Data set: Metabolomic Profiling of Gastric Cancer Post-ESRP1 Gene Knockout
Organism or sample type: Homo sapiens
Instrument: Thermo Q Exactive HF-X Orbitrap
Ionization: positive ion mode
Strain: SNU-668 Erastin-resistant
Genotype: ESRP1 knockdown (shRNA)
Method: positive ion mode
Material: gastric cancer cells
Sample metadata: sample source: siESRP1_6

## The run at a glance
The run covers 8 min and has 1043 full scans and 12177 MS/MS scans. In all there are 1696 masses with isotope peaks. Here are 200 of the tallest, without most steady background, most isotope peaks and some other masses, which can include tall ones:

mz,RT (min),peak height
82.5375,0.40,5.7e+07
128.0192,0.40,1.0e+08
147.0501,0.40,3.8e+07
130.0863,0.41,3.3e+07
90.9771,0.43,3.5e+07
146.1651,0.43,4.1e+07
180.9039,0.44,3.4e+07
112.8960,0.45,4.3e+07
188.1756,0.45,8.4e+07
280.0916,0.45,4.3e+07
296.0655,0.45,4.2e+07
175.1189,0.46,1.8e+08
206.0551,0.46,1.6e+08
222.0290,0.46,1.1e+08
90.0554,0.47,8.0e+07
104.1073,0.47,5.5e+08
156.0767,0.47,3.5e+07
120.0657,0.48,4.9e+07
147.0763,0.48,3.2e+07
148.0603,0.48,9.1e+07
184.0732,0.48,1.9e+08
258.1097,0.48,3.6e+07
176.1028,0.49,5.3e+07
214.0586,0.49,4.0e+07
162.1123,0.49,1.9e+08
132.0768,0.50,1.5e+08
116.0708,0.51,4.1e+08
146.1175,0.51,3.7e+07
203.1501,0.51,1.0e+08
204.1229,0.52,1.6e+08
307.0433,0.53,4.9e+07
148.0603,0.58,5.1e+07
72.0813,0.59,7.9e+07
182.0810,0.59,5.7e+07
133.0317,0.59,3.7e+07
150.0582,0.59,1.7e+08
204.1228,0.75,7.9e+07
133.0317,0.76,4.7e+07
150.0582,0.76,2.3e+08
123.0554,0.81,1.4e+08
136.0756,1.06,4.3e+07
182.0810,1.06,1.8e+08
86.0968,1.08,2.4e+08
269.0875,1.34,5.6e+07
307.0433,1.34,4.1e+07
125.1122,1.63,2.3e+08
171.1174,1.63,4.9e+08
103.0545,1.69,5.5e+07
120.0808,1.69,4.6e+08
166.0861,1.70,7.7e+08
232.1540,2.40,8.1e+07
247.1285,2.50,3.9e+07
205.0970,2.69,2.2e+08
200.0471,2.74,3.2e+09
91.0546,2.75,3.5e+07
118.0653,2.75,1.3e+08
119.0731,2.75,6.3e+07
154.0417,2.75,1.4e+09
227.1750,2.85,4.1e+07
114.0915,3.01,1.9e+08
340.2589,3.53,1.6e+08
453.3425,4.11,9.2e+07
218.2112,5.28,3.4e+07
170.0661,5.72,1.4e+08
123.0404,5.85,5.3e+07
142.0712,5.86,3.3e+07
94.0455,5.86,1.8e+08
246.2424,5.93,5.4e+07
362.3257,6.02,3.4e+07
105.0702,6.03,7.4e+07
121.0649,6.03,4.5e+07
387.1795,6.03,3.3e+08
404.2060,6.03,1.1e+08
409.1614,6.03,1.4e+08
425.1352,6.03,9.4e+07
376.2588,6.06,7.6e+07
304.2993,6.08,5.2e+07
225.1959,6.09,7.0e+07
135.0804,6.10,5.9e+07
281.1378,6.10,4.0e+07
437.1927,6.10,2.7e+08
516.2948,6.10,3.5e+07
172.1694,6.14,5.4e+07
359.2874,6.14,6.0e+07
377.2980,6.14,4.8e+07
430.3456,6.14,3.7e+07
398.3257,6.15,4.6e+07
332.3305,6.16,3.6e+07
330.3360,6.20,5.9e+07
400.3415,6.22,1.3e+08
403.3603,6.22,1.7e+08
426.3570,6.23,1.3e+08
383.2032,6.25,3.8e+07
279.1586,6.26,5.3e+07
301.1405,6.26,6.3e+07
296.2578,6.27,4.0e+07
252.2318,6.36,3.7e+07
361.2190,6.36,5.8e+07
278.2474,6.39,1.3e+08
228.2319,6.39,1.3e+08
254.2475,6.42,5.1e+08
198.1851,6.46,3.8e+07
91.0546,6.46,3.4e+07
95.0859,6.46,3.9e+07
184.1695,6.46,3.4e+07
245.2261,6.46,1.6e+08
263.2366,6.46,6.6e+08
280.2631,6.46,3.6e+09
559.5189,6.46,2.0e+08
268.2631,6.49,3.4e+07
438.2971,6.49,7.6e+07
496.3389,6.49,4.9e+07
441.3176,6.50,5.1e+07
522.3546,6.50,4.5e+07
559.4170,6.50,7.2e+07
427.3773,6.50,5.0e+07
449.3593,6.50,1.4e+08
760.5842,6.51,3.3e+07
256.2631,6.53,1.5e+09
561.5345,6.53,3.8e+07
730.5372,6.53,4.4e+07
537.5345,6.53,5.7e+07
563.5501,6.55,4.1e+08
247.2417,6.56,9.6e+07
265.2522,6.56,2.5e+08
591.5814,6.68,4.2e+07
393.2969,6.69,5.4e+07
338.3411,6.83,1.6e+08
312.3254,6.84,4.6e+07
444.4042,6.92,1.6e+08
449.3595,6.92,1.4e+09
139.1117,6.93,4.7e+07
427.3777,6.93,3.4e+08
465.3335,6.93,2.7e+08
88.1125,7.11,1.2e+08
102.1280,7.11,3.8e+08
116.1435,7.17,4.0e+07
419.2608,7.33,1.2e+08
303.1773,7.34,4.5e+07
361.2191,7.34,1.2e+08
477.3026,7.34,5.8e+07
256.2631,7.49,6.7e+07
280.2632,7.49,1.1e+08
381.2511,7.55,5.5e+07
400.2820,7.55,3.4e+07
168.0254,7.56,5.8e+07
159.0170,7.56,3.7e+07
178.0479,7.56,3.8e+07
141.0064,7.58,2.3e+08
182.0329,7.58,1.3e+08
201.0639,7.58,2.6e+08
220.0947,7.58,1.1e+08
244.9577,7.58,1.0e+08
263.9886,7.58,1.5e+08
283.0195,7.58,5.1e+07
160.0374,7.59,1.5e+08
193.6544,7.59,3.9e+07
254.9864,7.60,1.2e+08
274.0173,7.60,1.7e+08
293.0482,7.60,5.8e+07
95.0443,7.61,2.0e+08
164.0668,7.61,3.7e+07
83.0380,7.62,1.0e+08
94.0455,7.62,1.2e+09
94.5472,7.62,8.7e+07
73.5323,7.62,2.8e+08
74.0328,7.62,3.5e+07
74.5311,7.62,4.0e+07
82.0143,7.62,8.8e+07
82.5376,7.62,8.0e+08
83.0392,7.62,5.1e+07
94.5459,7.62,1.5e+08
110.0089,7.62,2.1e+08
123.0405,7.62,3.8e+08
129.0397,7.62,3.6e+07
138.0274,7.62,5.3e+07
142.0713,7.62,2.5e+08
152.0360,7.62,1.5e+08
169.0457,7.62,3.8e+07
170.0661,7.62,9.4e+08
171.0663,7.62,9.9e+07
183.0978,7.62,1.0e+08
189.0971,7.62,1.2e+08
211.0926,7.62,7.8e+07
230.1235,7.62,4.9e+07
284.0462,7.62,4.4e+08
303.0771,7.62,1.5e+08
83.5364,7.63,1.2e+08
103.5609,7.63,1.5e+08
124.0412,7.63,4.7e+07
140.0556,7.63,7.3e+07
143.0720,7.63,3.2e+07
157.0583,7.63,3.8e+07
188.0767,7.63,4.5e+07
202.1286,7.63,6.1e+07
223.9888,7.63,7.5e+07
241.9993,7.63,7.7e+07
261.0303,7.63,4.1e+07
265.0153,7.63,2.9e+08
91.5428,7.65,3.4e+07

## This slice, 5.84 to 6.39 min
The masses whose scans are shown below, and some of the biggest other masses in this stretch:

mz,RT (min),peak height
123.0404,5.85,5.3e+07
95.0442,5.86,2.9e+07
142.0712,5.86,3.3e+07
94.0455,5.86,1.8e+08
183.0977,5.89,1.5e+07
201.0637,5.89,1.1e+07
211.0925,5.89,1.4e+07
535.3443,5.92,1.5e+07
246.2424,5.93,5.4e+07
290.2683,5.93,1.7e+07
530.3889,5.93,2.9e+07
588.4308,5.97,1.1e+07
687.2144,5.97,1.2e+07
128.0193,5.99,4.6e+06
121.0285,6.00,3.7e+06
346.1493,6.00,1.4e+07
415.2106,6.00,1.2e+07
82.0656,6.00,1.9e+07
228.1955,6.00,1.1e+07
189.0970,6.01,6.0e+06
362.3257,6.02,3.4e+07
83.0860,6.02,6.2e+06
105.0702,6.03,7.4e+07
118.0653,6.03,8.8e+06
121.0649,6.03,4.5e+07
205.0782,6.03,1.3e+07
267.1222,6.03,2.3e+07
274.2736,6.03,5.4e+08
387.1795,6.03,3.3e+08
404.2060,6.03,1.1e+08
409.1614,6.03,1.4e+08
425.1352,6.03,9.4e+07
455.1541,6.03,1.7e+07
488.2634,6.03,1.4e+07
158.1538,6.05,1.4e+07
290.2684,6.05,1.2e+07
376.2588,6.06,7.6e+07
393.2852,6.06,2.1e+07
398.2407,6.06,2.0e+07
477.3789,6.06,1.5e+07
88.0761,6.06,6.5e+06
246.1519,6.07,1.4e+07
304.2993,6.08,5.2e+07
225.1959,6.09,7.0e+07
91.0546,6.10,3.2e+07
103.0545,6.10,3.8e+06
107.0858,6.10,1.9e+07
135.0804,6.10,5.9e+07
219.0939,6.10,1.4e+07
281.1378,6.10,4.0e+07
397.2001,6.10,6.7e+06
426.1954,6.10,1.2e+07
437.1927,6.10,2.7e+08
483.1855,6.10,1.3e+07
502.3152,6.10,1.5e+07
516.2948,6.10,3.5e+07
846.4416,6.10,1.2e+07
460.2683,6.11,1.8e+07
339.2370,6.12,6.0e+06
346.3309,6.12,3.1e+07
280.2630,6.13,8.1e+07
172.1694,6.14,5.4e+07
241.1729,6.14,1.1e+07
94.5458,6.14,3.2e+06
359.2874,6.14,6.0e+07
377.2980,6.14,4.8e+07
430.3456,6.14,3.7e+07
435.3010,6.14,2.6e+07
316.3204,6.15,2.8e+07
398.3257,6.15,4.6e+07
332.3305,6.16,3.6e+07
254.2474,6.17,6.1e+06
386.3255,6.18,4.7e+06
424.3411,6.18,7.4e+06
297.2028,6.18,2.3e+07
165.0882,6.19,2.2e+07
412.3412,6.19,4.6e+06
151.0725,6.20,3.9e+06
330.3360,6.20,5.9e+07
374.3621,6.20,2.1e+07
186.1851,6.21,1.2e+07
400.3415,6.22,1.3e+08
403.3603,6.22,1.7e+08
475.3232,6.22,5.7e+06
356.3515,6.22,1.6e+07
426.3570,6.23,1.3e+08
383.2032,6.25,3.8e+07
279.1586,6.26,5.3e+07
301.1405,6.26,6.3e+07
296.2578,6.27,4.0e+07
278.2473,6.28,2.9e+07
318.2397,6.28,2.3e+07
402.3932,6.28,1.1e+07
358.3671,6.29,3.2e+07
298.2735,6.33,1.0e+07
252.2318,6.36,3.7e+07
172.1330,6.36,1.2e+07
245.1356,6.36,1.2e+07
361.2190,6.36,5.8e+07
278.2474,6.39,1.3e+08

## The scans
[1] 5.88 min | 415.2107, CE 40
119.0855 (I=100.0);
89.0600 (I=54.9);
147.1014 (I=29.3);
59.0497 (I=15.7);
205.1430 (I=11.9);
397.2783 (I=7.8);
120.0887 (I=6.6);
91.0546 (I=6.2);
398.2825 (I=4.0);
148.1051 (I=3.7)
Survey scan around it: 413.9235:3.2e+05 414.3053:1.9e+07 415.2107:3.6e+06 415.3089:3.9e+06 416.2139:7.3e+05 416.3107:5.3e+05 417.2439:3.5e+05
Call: Tentative composition C24H31O6+. A better scan would help confirm this. The spectrum may be mixed.

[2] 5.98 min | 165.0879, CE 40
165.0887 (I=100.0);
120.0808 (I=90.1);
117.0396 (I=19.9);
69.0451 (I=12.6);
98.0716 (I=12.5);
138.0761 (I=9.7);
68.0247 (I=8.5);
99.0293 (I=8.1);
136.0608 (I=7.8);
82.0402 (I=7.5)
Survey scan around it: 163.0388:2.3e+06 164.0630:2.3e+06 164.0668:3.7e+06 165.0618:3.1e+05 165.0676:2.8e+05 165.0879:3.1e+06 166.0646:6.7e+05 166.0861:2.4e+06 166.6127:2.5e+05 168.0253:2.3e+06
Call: Tentative composition C6H9N6+. The call may need more than this one scan.

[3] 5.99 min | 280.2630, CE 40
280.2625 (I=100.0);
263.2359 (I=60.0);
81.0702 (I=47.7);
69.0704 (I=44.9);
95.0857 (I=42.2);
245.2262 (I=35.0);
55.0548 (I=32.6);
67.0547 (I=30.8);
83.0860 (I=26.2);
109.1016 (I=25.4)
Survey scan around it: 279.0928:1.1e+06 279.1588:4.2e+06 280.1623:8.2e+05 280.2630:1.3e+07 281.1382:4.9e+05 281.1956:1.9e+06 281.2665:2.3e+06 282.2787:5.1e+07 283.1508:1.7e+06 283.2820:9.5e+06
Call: Neutral losses: H2O + NH3 to 245.2262. Ion formula C18H34NO+; adduct and structure open.

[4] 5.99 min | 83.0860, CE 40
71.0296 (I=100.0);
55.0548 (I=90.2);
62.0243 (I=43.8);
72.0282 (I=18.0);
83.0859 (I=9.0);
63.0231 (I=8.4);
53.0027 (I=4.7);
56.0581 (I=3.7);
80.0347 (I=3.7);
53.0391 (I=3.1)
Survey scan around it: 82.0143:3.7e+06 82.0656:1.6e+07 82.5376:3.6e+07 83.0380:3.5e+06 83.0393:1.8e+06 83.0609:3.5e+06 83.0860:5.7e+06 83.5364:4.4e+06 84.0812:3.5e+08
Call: Neutral losses: C2H4 to 55.0548. Low-mass fragments fit 55.0548 C4H7+. No confident formula. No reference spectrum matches. The spectrum may be mixed.

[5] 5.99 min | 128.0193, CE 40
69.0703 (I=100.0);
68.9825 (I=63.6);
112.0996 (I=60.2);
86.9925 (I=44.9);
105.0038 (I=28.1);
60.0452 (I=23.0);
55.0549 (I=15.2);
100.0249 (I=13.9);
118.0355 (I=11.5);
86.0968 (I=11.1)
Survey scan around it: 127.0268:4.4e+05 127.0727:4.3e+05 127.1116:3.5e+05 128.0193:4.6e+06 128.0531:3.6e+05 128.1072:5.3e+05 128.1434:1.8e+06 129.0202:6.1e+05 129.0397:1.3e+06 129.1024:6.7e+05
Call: Likely magnesium adduct ion: MgC3H6NO3+.

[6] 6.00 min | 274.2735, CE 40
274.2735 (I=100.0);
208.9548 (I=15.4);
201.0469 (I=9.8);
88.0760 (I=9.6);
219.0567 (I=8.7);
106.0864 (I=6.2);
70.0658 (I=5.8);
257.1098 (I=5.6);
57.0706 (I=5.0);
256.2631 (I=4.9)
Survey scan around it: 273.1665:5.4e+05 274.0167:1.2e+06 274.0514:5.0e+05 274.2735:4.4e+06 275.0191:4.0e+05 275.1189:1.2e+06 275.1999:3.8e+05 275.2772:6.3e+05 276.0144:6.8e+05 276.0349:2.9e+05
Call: Neutral losses: H2O to 256.2631. Tentative composition C16H36NO2+.

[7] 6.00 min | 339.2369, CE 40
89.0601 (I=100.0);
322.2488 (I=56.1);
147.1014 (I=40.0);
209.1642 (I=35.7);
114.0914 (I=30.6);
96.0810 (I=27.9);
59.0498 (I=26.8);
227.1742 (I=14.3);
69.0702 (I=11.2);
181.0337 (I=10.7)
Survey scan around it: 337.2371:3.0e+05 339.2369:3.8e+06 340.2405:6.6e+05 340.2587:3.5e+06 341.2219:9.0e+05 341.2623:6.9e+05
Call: Likely formula C16H34O7 ([M+H]+, ion C16H35O7+). A better scan would help confirm this.
Ranked candidates for C16H34O7 [M+H]+:
- CC(O)COC(C)COC(C)COC(C)COCCOCCO (0.08)
- CC(CO)OCC(C)OCC(C)OCC(C)OCCOCCO (in silico) (0.03)
- not listed (0.89)

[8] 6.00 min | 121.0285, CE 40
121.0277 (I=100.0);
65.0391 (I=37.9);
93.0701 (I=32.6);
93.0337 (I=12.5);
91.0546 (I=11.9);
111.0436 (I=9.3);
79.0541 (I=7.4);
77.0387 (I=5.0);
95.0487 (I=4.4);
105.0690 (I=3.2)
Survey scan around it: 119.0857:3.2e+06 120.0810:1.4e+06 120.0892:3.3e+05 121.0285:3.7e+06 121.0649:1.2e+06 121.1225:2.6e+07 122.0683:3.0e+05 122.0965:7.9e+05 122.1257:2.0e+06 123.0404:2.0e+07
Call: Neutral losses: CO to 93.0337. Ion formula C7H5O2+; adduct and structure open. Possibly formed in the source. The spectrum may be mixed.

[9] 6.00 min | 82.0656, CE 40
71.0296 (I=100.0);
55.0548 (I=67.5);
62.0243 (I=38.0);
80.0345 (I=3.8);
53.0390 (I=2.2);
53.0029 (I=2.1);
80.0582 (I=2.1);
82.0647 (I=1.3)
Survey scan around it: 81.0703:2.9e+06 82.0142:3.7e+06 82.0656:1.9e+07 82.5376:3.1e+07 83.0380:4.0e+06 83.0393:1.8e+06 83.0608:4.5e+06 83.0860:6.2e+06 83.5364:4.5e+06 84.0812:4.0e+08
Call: Neutral losses: HCN to 55.0548. Low-mass fragments fit 55.0548 C4H7+. No confident formula. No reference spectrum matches. The spectrum may be mixed.

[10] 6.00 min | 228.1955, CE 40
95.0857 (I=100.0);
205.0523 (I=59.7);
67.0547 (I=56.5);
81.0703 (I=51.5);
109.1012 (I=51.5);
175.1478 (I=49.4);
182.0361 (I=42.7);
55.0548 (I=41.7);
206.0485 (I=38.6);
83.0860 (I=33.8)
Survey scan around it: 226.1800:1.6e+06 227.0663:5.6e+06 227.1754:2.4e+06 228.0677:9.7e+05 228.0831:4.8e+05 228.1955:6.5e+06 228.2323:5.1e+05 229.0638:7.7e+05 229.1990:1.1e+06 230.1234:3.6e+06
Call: Likely formula C13H22O2 ([M+NH4]+, ion C13H26NO2+).

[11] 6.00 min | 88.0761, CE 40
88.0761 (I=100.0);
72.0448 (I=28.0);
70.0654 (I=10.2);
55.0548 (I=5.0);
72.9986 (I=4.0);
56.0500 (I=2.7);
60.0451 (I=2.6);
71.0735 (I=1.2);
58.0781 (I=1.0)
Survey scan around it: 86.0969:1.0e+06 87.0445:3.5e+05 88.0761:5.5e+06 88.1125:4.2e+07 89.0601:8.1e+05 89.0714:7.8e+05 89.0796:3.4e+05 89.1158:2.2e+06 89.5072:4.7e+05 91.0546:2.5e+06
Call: Neutral losses: H2O to 70.0654. Likely formula C4H9NO ([M+H]+, ion C4H10NO+). The spectrum may be mixed.
Ranked candidates for C4H9NO [M+H]+:
- Dimethylacetamide, CC(=O)N(C)C (0.34)
- Butyramide, CCCC(N)=O (0.14)
- Isobutyramide, CC(C)C(N)=O (0.11)
- 3-aminobut-3-en-1-ol, C=C(N)CCO (0.04)
- 3-iminobutan-1-ol, CC(=N)CCO (0.04)
- not listed (0.33)

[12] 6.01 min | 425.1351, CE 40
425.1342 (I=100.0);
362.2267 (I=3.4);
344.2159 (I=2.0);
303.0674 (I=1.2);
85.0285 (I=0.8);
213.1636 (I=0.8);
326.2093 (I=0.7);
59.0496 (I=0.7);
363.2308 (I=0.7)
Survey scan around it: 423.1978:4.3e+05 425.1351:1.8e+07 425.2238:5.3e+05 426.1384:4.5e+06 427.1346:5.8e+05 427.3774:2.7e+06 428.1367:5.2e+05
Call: Ion formula C22H26KO6+; adduct and structure open. This ion alone may not settle the call.

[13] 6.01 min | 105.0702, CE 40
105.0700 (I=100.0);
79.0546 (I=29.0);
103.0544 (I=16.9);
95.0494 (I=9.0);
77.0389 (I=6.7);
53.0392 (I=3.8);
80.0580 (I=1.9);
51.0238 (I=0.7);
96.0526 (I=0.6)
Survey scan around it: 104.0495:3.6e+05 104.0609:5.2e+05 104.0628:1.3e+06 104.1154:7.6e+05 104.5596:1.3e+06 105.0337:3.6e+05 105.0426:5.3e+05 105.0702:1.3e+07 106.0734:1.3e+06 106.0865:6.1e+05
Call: Ion formula C8H9+; adduct and structure open.

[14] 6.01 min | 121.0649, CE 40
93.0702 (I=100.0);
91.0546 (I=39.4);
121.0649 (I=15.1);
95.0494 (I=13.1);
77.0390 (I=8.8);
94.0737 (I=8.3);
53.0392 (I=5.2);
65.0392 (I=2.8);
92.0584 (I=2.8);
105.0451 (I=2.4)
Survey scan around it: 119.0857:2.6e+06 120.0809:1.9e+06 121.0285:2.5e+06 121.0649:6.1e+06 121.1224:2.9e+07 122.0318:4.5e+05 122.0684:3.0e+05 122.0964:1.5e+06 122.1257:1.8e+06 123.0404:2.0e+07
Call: Ion formula C8H9O+; adduct and structure open.

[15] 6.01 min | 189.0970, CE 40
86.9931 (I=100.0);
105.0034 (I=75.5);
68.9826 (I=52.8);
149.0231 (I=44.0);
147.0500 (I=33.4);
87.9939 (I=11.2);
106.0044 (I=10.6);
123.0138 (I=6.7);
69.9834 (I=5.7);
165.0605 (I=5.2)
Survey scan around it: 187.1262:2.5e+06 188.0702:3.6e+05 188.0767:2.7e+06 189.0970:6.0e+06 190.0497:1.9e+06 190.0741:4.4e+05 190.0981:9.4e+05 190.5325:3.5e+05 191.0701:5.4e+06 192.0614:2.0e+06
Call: Neutral losses: C3H6 to 147.0500. No confident formula. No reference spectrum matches.

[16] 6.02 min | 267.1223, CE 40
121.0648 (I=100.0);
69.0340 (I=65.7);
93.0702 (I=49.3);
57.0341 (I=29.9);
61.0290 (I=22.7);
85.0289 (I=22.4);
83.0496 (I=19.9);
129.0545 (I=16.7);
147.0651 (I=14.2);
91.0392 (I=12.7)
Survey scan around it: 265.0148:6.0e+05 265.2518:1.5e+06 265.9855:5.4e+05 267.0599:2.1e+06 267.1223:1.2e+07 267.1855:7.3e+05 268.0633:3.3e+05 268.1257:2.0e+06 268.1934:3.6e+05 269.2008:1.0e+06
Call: Ion formula C14H19O5+; adduct and structure open.
Ranked candidates for C14H20O6 [M+H-H2O]+:
- Cc1ccc(C2OC(CO)C(O)C(C(O)CO)O2)cc1 (0.06)
- Cc1ccc(C2OCC(O)C(C(O)C(O)CO)O2)cc1 (0.06)
- not listed (0.88)

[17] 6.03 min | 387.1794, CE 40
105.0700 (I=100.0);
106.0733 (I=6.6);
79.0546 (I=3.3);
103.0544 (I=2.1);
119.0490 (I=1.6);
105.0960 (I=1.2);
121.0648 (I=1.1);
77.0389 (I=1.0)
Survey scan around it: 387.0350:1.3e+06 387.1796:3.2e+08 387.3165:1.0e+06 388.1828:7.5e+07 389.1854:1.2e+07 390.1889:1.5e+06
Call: Appears at about the same time as scan 12, and the two masses fit one molecule, C22H26O6, as [M+K]+ there and [M+H]+ here. [M+H]+ of C22H26O6; best candidate, uncertain: Cc1ccc(C2OC3COC(c4ccc(C)cc4)OC3C(C(O)CO)O2)cc1.
Ranked candidates for C22H26O6 [M+H]+:
- Cc1ccc(C2OC3COC(c4ccc(C)cc4)OC3C(C(O)CO)O2)cc1 (0.59)
- not listed (0.41)

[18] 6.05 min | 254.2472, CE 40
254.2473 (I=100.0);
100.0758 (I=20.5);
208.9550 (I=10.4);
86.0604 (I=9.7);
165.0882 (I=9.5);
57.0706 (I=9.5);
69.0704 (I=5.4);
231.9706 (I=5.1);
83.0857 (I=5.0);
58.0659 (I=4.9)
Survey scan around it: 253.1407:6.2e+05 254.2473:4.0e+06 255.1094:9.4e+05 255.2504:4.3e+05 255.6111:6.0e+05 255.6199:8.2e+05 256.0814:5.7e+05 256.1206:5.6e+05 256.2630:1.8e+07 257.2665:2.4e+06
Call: Ion formula C16H32NO+; adduct and structure open. Possibly formed in the source.

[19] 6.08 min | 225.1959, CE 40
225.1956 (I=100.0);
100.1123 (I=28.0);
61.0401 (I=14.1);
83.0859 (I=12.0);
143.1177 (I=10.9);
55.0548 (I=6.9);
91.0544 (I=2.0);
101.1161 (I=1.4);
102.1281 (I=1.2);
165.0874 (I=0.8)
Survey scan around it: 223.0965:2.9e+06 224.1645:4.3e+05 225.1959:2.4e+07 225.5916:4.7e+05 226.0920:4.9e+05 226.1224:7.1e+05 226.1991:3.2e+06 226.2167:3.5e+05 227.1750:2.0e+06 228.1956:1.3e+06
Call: [M+H]+ of Dicyclohexylurea (C13H24N2O); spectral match. O=C(NC1CCCCC1)NC1CCCCC1

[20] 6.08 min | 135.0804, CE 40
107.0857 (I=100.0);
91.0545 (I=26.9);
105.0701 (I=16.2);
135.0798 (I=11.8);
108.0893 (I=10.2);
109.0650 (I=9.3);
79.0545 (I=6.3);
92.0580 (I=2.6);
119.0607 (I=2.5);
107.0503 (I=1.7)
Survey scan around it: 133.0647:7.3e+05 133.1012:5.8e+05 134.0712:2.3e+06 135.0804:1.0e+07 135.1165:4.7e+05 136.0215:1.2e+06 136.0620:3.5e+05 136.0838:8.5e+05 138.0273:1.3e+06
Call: Ion formula C9H11O+; adduct and structure open. Possibly formed in the source.

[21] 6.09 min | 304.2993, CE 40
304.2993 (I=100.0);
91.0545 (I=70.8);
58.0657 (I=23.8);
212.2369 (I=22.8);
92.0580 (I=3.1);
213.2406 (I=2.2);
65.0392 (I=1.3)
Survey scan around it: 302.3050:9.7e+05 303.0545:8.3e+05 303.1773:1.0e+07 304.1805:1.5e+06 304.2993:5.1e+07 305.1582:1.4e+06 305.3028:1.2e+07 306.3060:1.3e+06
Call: Ion formula C21H38N+; adduct and structure open.

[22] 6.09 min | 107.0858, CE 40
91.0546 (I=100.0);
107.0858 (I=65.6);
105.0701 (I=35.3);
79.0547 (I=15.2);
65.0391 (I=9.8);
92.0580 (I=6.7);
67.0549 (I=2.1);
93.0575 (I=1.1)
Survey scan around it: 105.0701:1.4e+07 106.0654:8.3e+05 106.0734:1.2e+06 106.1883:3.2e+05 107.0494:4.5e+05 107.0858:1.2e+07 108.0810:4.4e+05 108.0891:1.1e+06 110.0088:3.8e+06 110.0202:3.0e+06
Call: Elutes with scan 20, whose fragments include this mass, so it may be a piece broken off in the ion source. Going by this scan only: Ion formula C8H11+; adduct and structure open.
Ranked candidates for C8H12O [M+H-H2O]+:
- 2,5-dimethylcyclohexa-2,4-dien-1-ol, CC1=CC=C(C)C(O)C1 (0.07)
- 1,5-dimethylcyclohexa-2,4-dien-1-ol, CC1=CC=CC(C)(O)C1 (0.06)
- 1,4-dimethylcyclohexa-2,4-dien-1-ol, CC1=CCC(C)(O)C=C1 (0.05)
- not listed (0.82)

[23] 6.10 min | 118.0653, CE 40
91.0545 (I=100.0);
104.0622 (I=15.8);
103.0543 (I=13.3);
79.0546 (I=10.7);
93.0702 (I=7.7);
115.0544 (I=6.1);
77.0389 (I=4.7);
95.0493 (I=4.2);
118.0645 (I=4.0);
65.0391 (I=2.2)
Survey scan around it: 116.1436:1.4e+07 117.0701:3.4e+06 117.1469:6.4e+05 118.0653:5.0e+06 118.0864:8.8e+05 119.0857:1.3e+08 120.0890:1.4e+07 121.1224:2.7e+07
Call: Ion formula C8H8N+; adduct and structure open.

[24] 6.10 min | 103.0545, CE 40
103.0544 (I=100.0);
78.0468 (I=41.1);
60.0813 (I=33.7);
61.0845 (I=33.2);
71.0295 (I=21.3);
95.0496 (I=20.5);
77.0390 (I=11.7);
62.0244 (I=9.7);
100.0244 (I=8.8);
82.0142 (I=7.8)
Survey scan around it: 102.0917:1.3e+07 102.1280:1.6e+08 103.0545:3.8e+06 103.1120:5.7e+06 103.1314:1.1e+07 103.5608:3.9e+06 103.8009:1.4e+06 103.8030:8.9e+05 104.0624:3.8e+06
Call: Ion formula C8H7+; adduct and structure open. Possibly formed in the source. The spectrum may be mixed.

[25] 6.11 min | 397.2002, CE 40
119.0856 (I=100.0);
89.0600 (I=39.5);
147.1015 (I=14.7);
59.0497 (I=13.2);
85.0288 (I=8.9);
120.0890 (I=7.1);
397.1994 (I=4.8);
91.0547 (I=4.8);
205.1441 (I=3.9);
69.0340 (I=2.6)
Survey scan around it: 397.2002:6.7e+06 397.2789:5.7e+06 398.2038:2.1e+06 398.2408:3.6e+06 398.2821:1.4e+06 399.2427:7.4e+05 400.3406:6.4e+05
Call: Tentative composition C24H29O5+.

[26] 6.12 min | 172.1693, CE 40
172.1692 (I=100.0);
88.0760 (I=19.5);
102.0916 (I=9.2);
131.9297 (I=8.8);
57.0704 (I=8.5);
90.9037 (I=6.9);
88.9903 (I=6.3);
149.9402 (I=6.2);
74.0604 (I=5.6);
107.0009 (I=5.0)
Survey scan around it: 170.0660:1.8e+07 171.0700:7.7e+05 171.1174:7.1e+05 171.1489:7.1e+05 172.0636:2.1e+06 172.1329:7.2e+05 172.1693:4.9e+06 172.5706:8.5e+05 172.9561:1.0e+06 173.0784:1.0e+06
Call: Likely formula C10H21NO ([M+H]+, ion C10H22NO+).
Ranked candidates for C10H21NO [M+H]+:
- Decanamide, CCCCCCCCCC(N)=O (0.49)
- not listed (0.51)

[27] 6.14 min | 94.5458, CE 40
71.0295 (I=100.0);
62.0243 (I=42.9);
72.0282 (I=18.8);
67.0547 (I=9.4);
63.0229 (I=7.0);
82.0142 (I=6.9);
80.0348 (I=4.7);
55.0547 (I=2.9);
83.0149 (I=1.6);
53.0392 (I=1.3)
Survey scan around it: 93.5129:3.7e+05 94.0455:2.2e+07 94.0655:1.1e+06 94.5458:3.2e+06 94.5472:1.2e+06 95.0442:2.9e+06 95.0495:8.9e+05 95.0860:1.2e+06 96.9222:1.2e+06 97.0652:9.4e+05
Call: No confident formula. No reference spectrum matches. The spectrum may be mixed.

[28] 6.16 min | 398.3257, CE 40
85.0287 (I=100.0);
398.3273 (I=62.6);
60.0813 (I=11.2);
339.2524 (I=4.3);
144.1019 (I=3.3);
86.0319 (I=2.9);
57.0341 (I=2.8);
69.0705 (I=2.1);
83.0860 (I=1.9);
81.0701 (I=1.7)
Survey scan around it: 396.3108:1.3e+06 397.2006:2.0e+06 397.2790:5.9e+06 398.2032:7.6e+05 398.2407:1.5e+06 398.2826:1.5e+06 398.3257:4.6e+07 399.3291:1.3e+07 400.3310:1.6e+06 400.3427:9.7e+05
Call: [M+H]+ of CAR 16:1, C23H43NO4 (rule-based lipid annotation).

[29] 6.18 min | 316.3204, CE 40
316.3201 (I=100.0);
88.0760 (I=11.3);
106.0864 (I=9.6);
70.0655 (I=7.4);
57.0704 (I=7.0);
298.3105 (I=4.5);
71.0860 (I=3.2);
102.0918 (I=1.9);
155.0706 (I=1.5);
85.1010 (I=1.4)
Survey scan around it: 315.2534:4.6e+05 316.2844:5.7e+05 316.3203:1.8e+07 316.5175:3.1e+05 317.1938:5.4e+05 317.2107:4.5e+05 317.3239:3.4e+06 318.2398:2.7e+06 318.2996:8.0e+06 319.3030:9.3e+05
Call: Ion formula C19H42NO2+; adduct and structure open.

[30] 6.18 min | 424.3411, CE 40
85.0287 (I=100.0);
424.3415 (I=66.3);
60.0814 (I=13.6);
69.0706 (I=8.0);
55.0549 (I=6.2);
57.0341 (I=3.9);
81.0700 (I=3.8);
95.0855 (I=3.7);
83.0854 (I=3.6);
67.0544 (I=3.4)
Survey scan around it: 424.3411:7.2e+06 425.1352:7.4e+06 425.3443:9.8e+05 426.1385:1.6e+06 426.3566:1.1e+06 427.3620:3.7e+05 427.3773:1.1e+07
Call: Ion formula C25H46NO4+; adduct and structure open.

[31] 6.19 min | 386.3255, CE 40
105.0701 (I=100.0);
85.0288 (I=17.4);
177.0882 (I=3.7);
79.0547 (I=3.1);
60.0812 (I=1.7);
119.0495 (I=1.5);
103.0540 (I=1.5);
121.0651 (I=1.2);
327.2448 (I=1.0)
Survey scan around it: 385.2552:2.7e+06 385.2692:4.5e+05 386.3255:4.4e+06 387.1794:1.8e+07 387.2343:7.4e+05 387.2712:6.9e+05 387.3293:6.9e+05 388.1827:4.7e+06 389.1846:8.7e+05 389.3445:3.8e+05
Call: Level 4: C22H44NO4+.

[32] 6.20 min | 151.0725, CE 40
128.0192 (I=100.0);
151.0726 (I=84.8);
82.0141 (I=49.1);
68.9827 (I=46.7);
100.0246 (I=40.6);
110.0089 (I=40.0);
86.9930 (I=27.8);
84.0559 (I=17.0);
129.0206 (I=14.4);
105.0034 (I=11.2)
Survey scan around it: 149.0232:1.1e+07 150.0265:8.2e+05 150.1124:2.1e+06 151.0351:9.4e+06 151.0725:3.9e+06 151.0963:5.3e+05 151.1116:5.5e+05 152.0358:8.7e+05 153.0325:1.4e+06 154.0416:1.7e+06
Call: Low-mass fragments fit 84.0559 C3H6N3+. No confident formula. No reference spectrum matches. The spectrum may be mixed.

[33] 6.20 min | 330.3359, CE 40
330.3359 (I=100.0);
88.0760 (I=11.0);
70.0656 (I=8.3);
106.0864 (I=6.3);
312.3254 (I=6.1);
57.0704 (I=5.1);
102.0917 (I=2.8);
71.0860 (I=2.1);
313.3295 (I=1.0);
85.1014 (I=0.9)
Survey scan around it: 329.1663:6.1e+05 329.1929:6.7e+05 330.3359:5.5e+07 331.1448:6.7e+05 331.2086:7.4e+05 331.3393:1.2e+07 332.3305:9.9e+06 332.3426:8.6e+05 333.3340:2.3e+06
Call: Level 3: related to the [M+H]+ ion of Lauryldiethanolamine, CCCCCCCCCCCCN(CCO)CCO, with +C4H8 (+56.0626 Da). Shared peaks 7, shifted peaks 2. That gives C20H43NO2 ([M+H]+). Reads as C4H8 more (longer chain).

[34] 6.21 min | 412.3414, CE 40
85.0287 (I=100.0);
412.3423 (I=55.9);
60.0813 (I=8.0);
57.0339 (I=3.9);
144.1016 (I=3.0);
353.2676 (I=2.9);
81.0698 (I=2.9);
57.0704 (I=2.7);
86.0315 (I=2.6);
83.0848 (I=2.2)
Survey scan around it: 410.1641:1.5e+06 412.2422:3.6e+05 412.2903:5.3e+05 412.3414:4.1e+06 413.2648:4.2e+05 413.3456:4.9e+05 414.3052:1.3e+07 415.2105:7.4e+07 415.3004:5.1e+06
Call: [M+H]+ of CAR 17:1, C24H45NO4 (rule-based lipid annotation).

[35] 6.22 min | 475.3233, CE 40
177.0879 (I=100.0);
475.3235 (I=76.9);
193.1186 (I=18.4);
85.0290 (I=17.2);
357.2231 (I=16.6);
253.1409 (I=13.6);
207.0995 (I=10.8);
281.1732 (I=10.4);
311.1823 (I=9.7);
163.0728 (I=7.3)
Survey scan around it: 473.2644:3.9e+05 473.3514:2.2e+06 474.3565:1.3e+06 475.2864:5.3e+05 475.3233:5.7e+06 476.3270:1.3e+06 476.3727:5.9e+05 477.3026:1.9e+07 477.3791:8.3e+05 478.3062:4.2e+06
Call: Low-mass fragments fit 85.0290 C4H5O2+. No confident formula. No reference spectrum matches.

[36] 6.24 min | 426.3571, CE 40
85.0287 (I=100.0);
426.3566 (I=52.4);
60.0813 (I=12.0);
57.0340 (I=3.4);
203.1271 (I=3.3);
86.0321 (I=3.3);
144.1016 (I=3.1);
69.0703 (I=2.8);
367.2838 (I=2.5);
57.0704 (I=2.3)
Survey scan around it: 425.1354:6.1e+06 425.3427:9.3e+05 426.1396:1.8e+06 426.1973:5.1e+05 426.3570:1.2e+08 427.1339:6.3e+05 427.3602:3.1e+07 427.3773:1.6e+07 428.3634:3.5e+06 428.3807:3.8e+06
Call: Ion formula C25H48NO4+; adduct and structure open.

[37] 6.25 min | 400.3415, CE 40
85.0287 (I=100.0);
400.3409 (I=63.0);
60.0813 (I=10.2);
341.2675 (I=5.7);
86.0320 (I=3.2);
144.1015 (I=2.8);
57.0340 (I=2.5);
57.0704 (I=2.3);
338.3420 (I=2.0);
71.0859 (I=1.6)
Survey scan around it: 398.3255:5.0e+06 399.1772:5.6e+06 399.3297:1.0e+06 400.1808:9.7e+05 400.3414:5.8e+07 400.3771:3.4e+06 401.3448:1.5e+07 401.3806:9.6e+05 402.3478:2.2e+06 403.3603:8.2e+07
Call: Ion formula C23H46NO4+; adduct and structure open. Class: Fatty Acyls.

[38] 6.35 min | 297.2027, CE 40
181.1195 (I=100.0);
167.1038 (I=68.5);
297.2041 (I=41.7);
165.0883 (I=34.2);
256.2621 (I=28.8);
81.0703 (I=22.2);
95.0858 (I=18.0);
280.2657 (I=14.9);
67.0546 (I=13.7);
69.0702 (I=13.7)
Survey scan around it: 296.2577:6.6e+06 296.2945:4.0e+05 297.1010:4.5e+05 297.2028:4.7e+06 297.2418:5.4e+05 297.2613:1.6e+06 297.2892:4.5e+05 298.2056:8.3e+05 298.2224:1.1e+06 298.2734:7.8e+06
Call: Low-mass fragments fit 95.0858 C7H11+, 81.0703 C6H9+, 69.0702 C5H9+, 67.0546 C5H7+. No confident formula. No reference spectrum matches.

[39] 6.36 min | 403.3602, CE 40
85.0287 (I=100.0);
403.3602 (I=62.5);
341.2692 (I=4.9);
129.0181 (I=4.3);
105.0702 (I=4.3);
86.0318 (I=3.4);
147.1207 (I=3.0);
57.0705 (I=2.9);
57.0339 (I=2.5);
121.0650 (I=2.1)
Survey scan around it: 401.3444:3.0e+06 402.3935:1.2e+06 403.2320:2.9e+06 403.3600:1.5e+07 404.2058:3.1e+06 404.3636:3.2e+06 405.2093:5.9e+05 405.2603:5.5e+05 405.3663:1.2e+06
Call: Low-mass fragments fit 85.0287 C4H5O2+. Ranked ion formulas (unconfirmed): C24H51O2S+, score 0.08. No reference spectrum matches.

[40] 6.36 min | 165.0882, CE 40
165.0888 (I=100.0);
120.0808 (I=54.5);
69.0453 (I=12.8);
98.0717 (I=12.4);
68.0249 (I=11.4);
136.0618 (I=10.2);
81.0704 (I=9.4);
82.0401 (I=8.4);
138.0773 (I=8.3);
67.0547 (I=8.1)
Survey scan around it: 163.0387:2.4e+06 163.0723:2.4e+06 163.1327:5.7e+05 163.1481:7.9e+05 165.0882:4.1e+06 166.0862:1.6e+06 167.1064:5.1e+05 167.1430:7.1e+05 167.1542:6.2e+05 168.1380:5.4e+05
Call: Neutral losses: HCN to 138.0773. Tentative composition C6H9N6+. The call may need more than this one scan.

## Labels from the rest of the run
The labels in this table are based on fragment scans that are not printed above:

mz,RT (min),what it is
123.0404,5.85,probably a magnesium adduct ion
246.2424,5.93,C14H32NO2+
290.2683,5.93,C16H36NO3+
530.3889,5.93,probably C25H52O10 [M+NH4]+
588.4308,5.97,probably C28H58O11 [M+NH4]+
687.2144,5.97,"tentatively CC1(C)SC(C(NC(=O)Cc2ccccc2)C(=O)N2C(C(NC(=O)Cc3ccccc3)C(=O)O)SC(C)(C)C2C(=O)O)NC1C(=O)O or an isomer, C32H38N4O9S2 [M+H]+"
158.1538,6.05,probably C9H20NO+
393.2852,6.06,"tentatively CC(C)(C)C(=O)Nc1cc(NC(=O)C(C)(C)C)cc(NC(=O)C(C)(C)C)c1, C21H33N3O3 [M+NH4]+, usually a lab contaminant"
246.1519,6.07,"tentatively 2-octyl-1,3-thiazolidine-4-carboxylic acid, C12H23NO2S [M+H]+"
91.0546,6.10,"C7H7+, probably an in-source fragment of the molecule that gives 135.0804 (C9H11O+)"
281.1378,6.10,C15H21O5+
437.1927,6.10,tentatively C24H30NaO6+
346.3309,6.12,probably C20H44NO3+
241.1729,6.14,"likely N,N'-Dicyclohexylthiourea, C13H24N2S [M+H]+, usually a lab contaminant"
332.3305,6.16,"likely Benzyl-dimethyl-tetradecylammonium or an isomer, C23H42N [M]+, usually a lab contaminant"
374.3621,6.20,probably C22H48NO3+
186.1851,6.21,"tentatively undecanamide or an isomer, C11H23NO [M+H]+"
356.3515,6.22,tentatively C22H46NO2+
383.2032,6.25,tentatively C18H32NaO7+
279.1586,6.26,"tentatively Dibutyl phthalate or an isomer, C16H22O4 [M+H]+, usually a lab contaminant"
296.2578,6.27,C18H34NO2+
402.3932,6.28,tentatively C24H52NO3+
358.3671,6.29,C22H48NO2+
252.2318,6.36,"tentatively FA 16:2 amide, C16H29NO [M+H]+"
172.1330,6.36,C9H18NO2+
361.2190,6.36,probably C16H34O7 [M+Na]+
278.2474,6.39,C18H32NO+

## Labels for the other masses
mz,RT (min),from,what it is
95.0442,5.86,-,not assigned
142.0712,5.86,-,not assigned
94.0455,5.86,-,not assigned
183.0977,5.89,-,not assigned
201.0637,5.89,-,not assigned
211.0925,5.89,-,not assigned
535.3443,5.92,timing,probably [M+Na]+ of the molecule that gives 530.3889 (C25H52O10)
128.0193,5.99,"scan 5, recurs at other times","probably a magnesium adduct ion (perhaps background, or a peak's tail)"
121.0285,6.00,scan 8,probably C7H5O2+ (the spectrum may be mixed)
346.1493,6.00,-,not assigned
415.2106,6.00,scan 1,tentatively C24H31O6+ (the spectrum may be mixed)
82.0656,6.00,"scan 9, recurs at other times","not assigned (perhaps background, or a peak's tail)"
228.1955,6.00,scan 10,probably C13H22O2 [M+NH4]+
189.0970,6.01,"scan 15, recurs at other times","not assigned (perhaps background, or a peak's tail)"
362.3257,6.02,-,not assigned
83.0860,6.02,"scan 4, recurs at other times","not assigned (perhaps background, or a peak's tail)"
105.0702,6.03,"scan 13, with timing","C8H9+, probably an in-source fragment of the molecule that gives 387.1795 (C22H26O6)"
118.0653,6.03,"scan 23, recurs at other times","C8H8N+ (perhaps background, or a peak's tail)"
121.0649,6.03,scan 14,C8H9O+
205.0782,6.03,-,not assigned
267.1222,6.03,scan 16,C14H19O5+
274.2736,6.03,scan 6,tentatively C16H36NO2+
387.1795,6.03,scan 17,"tentatively Cc1ccc(C2OC3COC(c4ccc(C)cc4)OC3C(C(O)CO)O2)cc1, C22H26O6 [M+H]+"
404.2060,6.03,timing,probably [M+NH4]+ of the molecule that gives 387.1795 (C22H26O6)
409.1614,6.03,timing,probably [M+Na]+ of the molecule that gives 387.1795 (C22H26O6)
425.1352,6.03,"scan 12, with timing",probably [M+K]+ of the molecule that gives 387.1795 (C22H26O6)
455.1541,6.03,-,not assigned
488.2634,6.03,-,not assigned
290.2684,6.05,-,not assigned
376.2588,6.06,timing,"probably [M+H]+ of the molecule that gives 393.2852 (C21H33N3O3), usually a lab contaminant"
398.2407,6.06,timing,"probably [M+Na]+ of the molecule that gives 393.2852 (C21H33N3O3), usually a lab contaminant"
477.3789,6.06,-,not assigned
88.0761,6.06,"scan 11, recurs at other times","probably C4H9NO [M+H]+ (the spectrum may be mixed) (perhaps background, or a peak's tail)"
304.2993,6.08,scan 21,C21H38N+
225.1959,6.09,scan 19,"putatively Dicyclohexylurea, C13H24N2O [M+H]+, usually a lab contaminant"
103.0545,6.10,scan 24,probably C8H7+ (the spectrum may be mixed)
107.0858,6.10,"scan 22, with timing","C8H11+, probably an in-source fragment of the molecule that gives 135.0804 (C9H11O+)"
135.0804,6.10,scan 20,C9H11O+
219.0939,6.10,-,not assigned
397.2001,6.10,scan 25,tentatively C24H29O5+
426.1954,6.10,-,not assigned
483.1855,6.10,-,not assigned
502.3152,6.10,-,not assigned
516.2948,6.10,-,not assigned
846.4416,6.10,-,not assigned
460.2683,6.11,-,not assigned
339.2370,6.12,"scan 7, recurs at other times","probably C16H34O7 [M+H]+ (perhaps background, or a peak's tail)"
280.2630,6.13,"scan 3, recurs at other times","C18H34NO+ (perhaps background, or a peak's tail)"
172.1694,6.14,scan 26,probably C10H21NO [M+H]+
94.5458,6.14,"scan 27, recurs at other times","not assigned (perhaps background, or a peak's tail)"
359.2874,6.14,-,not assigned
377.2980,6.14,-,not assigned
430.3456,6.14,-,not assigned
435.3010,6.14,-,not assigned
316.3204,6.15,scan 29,C19H42NO2+
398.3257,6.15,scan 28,"CAR 16:1, C23H43NO4 [M+H]+"
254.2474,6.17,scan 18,C16H32NO+
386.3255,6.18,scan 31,C22H44NO4+
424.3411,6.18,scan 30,C25H46NO4+
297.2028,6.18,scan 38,not assigned
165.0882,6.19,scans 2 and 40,tentatively C6H9N6+
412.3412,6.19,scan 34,"CAR 17:1, C24H45NO4 [M+H]+"
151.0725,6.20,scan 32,not assigned
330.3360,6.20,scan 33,probably C20H43NO2 [M+H]+
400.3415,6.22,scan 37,C23H46NO4+
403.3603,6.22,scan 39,not assigned
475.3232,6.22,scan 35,not assigned
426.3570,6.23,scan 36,C25H48NO4+
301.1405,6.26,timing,"probably [M+Na]+ of the molecule that gives 279.1586 (tentatively Dibutyl phthalate or an isomer), usually a lab contaminant"
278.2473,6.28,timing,probably [M+H-H2O]+ of the molecule that gives 296.2578 (C18H33NO2)
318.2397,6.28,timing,probably [M+Na]+ of the molecule that gives 296.2578 (C18H33NO2)
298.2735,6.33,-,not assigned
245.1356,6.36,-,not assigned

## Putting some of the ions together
- At 5.93 min, 2 masses probably come from one molecule, C25H52O10: 530.3889 [M+NH4]+ and 535.3443 [M+Na]+.
- At 6.03 min, 5 masses probably come from one molecule, tentatively Cc1ccc(C2OC3COC(c4ccc(C)cc4)OC3C(C(O)CO)O2)cc1 (C22H26O6): 387.1795 [M+H]+, 409.1614 [M+Na]+, 404.2060 [M+NH4]+, 425.1352 [M+K]+ and 105.0702 fragment.
- At 6.06 min, 3 masses probably come from one molecule, tentatively CC(C)(C)C(=O)Nc1cc(NC(=O)C(C)(C)C)cc(NC(=O)C(C)(C)C)c1 (C21H33N3O3), usually a lab contaminant: 393.2852 [M+NH4]+, 376.2588 [M+H]+ and 398.2407 [M+Na]+.
- At 6.26 min, 2 masses probably come from one molecule, tentatively Dibutyl phthalate or an isomer (C16H22O4), usually a lab contaminant: 279.1586 [M+H]+ and 301.1405 [M+Na]+.
- At 6.27 min, 3 masses probably come from one molecule, C18H33NO2: 296.2578 [M+H]+, 318.2397 [M+Na]+ and 278.2473 [M+H-H2O]+.